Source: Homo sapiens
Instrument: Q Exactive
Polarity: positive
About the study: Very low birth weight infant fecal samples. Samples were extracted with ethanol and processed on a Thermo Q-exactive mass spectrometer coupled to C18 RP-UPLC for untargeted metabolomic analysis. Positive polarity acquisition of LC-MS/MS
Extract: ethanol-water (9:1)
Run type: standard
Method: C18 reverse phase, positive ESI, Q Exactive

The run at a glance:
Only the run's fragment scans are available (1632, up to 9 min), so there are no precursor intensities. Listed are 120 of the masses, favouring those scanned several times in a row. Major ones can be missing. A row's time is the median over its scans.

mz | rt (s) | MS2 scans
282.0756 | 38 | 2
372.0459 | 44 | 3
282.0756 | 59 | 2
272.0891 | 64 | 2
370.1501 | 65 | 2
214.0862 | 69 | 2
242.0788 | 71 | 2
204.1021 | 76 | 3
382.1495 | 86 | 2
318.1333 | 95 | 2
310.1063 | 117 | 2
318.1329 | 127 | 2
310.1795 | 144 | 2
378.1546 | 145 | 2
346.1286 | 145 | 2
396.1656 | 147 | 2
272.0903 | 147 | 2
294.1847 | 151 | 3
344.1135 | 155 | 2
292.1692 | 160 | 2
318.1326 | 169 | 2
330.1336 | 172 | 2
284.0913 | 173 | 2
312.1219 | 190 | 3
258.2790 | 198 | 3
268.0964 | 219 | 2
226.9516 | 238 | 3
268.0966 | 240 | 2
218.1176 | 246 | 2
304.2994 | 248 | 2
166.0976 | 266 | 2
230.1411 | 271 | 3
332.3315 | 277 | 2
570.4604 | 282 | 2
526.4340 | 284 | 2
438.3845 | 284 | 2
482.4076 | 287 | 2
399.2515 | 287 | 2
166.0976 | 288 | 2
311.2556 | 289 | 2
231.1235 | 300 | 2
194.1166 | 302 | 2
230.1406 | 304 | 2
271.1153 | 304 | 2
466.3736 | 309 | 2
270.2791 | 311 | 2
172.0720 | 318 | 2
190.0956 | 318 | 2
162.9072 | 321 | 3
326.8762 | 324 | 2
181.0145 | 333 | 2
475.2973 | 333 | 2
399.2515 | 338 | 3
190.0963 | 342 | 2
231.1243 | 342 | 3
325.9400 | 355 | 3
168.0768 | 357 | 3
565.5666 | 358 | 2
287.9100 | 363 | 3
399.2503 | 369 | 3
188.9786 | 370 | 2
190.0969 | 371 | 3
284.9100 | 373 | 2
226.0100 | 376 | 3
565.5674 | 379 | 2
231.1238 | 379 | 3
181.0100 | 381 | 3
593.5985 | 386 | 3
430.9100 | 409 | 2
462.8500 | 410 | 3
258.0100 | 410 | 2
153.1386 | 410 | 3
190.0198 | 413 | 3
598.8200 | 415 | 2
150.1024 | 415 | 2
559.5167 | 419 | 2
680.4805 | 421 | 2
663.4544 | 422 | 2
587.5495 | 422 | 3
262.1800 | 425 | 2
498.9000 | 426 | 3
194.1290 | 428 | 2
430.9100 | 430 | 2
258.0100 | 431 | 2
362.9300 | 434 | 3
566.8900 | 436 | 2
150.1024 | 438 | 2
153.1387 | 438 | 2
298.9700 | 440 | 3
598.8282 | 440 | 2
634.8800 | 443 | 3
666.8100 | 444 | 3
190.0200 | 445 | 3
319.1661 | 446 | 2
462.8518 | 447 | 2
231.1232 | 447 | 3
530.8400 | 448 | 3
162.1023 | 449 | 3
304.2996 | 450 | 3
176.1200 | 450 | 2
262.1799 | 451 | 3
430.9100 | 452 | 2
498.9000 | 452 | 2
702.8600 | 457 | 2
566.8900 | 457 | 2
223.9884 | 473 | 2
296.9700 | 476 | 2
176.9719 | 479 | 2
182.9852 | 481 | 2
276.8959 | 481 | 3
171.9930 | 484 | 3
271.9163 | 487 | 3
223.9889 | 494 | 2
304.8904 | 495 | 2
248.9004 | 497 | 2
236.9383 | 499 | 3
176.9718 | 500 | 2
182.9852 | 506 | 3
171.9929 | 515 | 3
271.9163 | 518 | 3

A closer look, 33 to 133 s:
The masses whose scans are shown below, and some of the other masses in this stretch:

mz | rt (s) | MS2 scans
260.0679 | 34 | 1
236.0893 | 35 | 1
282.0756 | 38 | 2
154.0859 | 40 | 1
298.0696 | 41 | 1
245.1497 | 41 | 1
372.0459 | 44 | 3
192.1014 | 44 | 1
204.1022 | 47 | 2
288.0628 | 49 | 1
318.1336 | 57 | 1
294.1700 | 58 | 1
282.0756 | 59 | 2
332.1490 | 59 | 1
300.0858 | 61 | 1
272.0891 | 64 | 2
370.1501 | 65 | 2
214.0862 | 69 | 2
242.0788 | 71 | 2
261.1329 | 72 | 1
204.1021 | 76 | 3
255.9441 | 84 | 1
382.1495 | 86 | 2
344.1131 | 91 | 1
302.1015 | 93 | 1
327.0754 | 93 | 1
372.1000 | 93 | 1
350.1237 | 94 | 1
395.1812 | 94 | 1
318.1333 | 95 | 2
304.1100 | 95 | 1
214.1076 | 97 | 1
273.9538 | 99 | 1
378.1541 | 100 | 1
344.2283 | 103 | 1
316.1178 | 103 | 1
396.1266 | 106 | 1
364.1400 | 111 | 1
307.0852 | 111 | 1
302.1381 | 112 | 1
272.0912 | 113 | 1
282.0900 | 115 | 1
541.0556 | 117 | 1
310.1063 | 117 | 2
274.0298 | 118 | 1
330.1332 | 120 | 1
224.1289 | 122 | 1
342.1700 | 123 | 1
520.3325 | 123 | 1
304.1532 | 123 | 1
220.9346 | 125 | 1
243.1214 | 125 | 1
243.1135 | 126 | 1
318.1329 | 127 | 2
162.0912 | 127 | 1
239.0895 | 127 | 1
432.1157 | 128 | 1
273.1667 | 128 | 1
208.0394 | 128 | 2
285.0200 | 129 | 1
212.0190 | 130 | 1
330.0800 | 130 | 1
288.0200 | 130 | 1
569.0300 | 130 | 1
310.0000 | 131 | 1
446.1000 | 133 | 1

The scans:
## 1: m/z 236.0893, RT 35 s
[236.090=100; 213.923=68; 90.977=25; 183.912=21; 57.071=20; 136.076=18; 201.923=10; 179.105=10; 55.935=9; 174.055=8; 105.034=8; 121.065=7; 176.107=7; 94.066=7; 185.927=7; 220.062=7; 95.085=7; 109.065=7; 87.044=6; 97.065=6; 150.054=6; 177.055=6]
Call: Tentative composition C10H15NNaO4+. Another ion of the same compound would help confirm this.

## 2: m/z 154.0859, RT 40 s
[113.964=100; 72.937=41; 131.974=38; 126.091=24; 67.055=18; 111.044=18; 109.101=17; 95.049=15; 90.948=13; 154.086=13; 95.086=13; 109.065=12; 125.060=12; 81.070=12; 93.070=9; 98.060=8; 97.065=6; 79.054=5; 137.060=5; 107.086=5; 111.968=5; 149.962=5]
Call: Tentative composition C8H12NO2+. Much of the strong signal is not assigned to this ion.

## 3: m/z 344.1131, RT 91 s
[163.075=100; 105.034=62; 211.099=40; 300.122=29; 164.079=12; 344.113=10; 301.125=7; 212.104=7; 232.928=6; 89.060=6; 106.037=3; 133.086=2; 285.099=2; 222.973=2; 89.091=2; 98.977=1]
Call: Neutral losses: CO2 to 300.122. Fragments with one fitting formula: 89.060 C4H9O2+.

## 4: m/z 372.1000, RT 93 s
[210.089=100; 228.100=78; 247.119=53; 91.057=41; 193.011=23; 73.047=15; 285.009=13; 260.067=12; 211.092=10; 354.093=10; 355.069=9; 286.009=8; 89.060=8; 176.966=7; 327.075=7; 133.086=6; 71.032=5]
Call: Tentative composition C18H18N3O4S+.
Peaks:
- m/z 91.057 C4H11S+
- m/z 228.100 C14H14NO2+
- m/z 260.067 C12H10N3O4+
- m/z 354.093 C18H16N3O3S+

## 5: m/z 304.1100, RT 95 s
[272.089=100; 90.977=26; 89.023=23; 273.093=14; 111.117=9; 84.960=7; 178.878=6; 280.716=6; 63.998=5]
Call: Fragments with one fitting formula: 111.117 C8H15+, 89.023 C3H5O3+.

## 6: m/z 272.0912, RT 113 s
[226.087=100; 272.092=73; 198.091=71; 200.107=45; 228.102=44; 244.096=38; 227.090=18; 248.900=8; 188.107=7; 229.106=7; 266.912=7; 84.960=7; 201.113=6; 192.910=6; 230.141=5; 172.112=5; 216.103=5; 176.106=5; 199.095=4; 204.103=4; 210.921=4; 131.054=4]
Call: Composition C15H14NO4+; not identified further.
Peaks:
- m/z 172.112 C12H14N+
- m/z 188.107 C12H14NO+
- m/z 198.091 C13H12NO+
- m/z 200.107 C13H14NO+
- m/z 216.103 C13H14NO2+
- m/z 226.087 C14H12NO2+
- m/z 228.102 C14H14NO2+
- m/z 244.096 C14H14NO3+
- m/z 272.092 C15H14NO4+ (precursor)

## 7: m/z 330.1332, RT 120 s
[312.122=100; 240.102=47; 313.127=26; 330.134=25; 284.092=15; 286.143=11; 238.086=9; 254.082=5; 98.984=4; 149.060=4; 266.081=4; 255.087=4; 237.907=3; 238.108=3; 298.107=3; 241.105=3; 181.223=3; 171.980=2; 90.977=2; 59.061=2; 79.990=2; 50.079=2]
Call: Composition C18H20NO5+; not identified further.
Structure candidates for C18H19NO5 [M+H]+, most likely first:
- Penicillidione A, CCC1=C(C)C(=O)C(C)(O)C(=O)C1=CNc1ccc(C(=O)O)cc1 0.05
- CCOC(=O)c1ccc(NC=C2C(=O)C(C)(O)C(=O)C=C2C)cc1 0.05
- none of these 0.90
Peaks:
- m/z 238.086 C15H12NO2+
- m/z 240.102 C15H14NO2+
- m/z 254.082 C15H12NO3+
- m/z 284.092 C16H14NO4+
- m/z 286.143 C17H20NO3+
- m/z 312.122 C18H18NO4+
- m/z 330.134 C18H20NO5+ (precursor)

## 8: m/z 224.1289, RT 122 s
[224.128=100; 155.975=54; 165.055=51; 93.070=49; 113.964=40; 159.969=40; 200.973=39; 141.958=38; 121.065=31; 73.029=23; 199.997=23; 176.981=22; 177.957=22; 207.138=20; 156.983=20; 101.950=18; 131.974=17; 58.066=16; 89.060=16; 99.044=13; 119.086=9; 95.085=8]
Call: Tentative composition C12H18NO3+. Much of the strong signal is not assigned to this ion.

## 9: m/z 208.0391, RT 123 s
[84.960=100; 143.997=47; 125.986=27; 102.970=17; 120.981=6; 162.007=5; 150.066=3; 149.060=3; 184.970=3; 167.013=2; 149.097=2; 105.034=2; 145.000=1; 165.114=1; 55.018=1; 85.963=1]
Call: Probably not a sample metabolite as such: calcium adduct ion, CaC7H10N3O2+.

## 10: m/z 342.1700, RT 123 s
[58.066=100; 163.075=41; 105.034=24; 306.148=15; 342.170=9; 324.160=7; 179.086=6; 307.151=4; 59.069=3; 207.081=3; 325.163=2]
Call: Composition C20H24NO4+; not identified further.
Peaks:
- m/z 58.066 C3H8N+
- m/z 105.034 C7H5O+
- m/z 163.075 C10H11O2+
- m/z 179.086 C14H11+
- m/z 306.148 C20H20NO2+
- m/z 324.160 C20H22NO3+
- m/z 342.170 C20H24NO4+ (precursor)

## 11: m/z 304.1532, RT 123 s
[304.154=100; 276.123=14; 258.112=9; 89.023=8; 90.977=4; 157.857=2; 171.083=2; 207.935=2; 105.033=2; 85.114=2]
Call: Ion C17H22NO4+, likely [M+H]+ of C17H21NO4; structure open.
Peaks:
- m/z 89.023 C3H5O3+
- m/z 105.033 C7H5O+
- m/z 258.112 C15H16NO3+
- m/z 276.123 C15H18NO4+
- m/z 304.154 C17H22NO4+ (precursor)

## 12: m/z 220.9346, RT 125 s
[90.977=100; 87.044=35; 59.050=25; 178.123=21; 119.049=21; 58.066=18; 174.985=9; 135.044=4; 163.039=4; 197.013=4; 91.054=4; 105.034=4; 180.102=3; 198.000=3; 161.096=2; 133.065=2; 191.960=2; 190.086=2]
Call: Not annotated.

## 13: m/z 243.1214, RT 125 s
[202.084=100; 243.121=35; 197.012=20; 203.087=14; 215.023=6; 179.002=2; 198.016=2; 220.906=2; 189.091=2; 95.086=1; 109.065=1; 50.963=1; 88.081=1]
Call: Ion C12H19O5+, likely [M+H]+ of C12H18O5; structure open. This scan alone may not settle the call.

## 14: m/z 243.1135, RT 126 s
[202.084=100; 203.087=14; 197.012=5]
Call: Tentative composition C14H15N2O2+. This scan alone may not settle the call. Much of the strong signal is not assigned to this ion.

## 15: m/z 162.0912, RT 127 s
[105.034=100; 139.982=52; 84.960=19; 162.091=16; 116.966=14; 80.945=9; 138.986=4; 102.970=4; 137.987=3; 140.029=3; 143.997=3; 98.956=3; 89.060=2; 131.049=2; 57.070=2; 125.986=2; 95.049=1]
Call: Composition C10H12NO+; not identified further.
Peaks:
- m/z 105.034 C7H5O+
- m/z 162.091 C10H12NO+ (precursor)

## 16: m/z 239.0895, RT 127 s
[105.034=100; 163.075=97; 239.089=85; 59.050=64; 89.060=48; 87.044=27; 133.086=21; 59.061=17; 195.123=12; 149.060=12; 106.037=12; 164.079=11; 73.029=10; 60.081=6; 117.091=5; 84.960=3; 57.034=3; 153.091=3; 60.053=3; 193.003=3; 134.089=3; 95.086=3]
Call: Formula candidates: C12H15O5+, score 0.13. Fragments with one fitting formula: 89.060 C4H9O2+, 87.044 C4H7O2+, 73.029 C3H5O2+, 60.081 C3H10N+, 59.061 C2H7N2+, 59.050 C3H7O+. Possible markers: 89.060 (polyethylene glycol unit).

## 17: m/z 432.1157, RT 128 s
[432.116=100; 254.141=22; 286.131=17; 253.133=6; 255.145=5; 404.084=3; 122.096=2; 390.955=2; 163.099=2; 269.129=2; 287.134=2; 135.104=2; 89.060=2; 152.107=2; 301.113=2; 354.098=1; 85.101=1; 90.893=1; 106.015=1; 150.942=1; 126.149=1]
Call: Neutral losses: C2H4 to 404.084. Fragments with one fitting formula: 122.096 C8H12N+, 89.060 C4H9O2+, 85.101 C6H13+.

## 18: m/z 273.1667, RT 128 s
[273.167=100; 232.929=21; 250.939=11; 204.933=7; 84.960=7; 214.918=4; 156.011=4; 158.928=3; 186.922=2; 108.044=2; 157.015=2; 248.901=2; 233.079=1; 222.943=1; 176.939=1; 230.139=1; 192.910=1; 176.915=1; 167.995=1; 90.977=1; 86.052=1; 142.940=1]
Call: Likely inorganic or metal-containing ion.

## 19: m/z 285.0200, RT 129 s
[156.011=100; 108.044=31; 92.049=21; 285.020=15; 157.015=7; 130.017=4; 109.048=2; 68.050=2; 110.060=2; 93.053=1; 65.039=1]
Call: Sulfachloropyridazine, C10H9ClN4O2S, [M+H]+, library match (level 2). SMILES Nc1ccc(S(=O)(=O)Nc2ccc(Cl)nn2)cc1 Ambiguous: Sulfaclozine (Nc1ccc(S(=O)(=O)Nc2cncc(Cl)n2)cc1) fits too. Belongs to Benzenoids > Benzene and substituted derivatives.
Peaks:
- m/z 65.039 C5H5+
- m/z 68.050 C4H6N+
- m/z 92.049 C6H6N+
- m/z 108.044 C6H6NO+
- m/z 110.060 C6H8NO+
- m/z 130.017 C4H5ClN3+
- m/z 156.011 C6H6NO2S+
- m/z 285.020 C10H10ClN4O2S+ (precursor)

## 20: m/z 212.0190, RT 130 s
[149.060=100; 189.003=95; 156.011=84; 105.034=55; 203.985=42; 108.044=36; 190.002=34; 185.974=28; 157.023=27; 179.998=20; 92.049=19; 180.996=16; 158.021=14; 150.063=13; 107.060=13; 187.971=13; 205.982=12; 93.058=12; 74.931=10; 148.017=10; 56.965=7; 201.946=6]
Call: Unassigned.

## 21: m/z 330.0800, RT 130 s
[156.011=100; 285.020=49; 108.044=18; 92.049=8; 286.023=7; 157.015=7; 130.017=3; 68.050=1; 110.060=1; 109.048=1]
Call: Formula candidates: C17H16NO4S+, score 0.67. Top candidate: [M+H]+ of C17H15NO4S. Under C17H16NO4S+: assigned product ions: 285.020 C15H9O4S+, 156.011 C6H6NO2S+, 108.044 C6H6NO+, 92.049 C6H6N+.

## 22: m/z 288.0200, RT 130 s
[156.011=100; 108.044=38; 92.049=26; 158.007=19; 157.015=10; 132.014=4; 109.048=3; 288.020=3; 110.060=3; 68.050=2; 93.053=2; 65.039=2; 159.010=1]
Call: Tentatively Cc1onc(NS(=O)(=O)c2ccc(N)cc2)c1Cl (C10H10ClN3O3S, [M+H]+).
Structure candidates for C10H10ClN3O3S [M+H]+, most likely first:
- Cc1onc(NS(=O)(=O)c2ccc(N)cc2)c1Cl 0.67
- none of these 0.33
Peaks:
- m/z 92.049 C6H6N+
- m/z 108.044 C6H6NO+
- m/z 156.011 C6H6NO2S+
- m/z 288.020 C10H11ClN3O3S+ (precursor)

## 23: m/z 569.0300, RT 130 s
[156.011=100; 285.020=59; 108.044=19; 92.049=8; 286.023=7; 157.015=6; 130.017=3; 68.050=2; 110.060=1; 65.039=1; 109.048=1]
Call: Comes out with scan 19, and together they fit one molecule, C10H9ClN4O2S, as [M+H]+ there and [2M+H]+ here. So this ion is probably C20H19Cl2N8O4S2+.
Peaks:
- m/z 92.049 C6H6N+
- m/z 108.044 C6H6NO+

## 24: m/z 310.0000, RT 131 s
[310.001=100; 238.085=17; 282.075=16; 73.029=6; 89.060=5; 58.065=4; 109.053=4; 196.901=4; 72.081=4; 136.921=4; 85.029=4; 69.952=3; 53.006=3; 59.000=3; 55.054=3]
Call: Elutes with scan 22, and the two masses fit one molecule, C10H10ClN3O3S, as [M+H]+ there and [M+Na]+ here. So this ion is probably C10H10ClN3NaO3S+.

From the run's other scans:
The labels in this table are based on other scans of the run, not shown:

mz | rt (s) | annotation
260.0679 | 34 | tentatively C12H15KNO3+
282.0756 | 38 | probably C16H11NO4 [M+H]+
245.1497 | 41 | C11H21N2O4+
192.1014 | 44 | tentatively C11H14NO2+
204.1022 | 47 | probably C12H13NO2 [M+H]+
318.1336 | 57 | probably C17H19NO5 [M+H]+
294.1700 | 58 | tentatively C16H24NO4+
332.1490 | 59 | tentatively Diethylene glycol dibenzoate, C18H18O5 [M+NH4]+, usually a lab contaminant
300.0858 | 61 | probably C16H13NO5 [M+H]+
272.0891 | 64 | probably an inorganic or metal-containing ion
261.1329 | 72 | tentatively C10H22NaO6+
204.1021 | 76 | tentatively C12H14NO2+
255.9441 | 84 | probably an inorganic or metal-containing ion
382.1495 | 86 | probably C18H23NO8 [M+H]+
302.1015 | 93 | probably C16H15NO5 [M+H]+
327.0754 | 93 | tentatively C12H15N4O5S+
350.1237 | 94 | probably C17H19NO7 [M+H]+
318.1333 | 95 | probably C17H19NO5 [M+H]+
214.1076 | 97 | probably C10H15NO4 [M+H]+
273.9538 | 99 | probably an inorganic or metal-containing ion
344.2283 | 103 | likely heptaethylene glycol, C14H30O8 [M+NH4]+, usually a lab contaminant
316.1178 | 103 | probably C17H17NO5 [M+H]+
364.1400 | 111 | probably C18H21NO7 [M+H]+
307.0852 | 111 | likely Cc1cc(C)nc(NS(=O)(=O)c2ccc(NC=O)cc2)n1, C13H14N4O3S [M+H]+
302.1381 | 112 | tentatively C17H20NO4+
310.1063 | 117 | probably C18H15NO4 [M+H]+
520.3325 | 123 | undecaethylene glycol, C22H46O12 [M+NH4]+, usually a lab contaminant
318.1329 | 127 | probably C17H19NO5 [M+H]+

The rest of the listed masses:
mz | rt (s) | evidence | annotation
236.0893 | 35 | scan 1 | tentatively C10H15NNaO4+
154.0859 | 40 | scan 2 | tentatively C8H12NO2+ (the spectrum may be mixed)
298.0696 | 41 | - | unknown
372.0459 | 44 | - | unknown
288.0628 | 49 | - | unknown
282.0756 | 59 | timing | probably [M+H-H2O]+ of the molecule that gives 300.0858 (C16H13NO5)
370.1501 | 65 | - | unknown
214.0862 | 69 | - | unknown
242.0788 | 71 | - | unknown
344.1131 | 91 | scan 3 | unknown
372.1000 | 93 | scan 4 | tentatively C18H18N3O4S+
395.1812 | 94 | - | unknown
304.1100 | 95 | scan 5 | unknown
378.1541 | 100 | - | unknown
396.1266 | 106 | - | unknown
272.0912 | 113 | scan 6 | C15H14NO4+
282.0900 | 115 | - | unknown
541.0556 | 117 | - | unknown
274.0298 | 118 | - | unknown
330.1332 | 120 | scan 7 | C18H20NO5+
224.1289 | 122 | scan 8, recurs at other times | tentatively C12H18NO3+ (the spectrum may be mixed) (perhaps background, or a peak's tail)
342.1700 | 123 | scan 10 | C20H24NO4+
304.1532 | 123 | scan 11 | probably C17H21NO4 [M+H]+
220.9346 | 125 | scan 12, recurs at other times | unknown (perhaps background, or a peak's tail)
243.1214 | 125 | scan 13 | probably C12H18O5 [M+H]+
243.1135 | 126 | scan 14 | tentatively C14H15N2O2+ (the spectrum may be mixed)
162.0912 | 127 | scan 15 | C10H12NO+
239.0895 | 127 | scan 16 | unknown
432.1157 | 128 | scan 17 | unknown
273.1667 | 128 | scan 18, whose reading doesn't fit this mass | unknown
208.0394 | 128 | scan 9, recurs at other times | probably a calcium adduct ion (perhaps background, or a peak's tail)
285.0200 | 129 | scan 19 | putatively Sulfachloropyridazine or an isomer, C10H9ClN4O2S [M+H]+, often an added standard
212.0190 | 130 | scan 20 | unknown
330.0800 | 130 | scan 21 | unknown
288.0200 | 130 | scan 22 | tentatively Cc1onc(NS(=O)(=O)c2ccc(N)cc2)c1Cl, C10H10ClN3O3S [M+H]+, often an added standard
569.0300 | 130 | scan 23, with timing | probably [2M+H]+ of the molecule that gives 285.0200 (putatively Sulfachloropyridazine or an isomer), often an added standard
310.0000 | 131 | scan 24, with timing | probably [M+Na]+ of the molecule that gives 288.0200 (tentatively Cc1onc(NS(=O)(=O)c2ccc(N)cc2)c1Cl), often an added standard
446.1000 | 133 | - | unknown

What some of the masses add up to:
- At 61 s, 2 masses probably come from one molecule, C16H13NO5: 300.0858 [M+H]+ and 282.0756 [M+H-H2O]+.
- At 129 s, 2 masses probably come from one molecule, putatively Sulfachloropyridazine or an isomer (C10H9ClN4O2S), often an added standard: 285.0200 [M+H]+ and 569.0300 [2M+H]+.
- At 130 s, 2 masses probably come from one molecule, tentatively Cc1onc(NS(=O)(=O)c2ccc(N)cc2)c1Cl (C10H10ClN3O3S), often an added standard: 288.0200 [M+H]+ and 310.0000 [M+Na]+.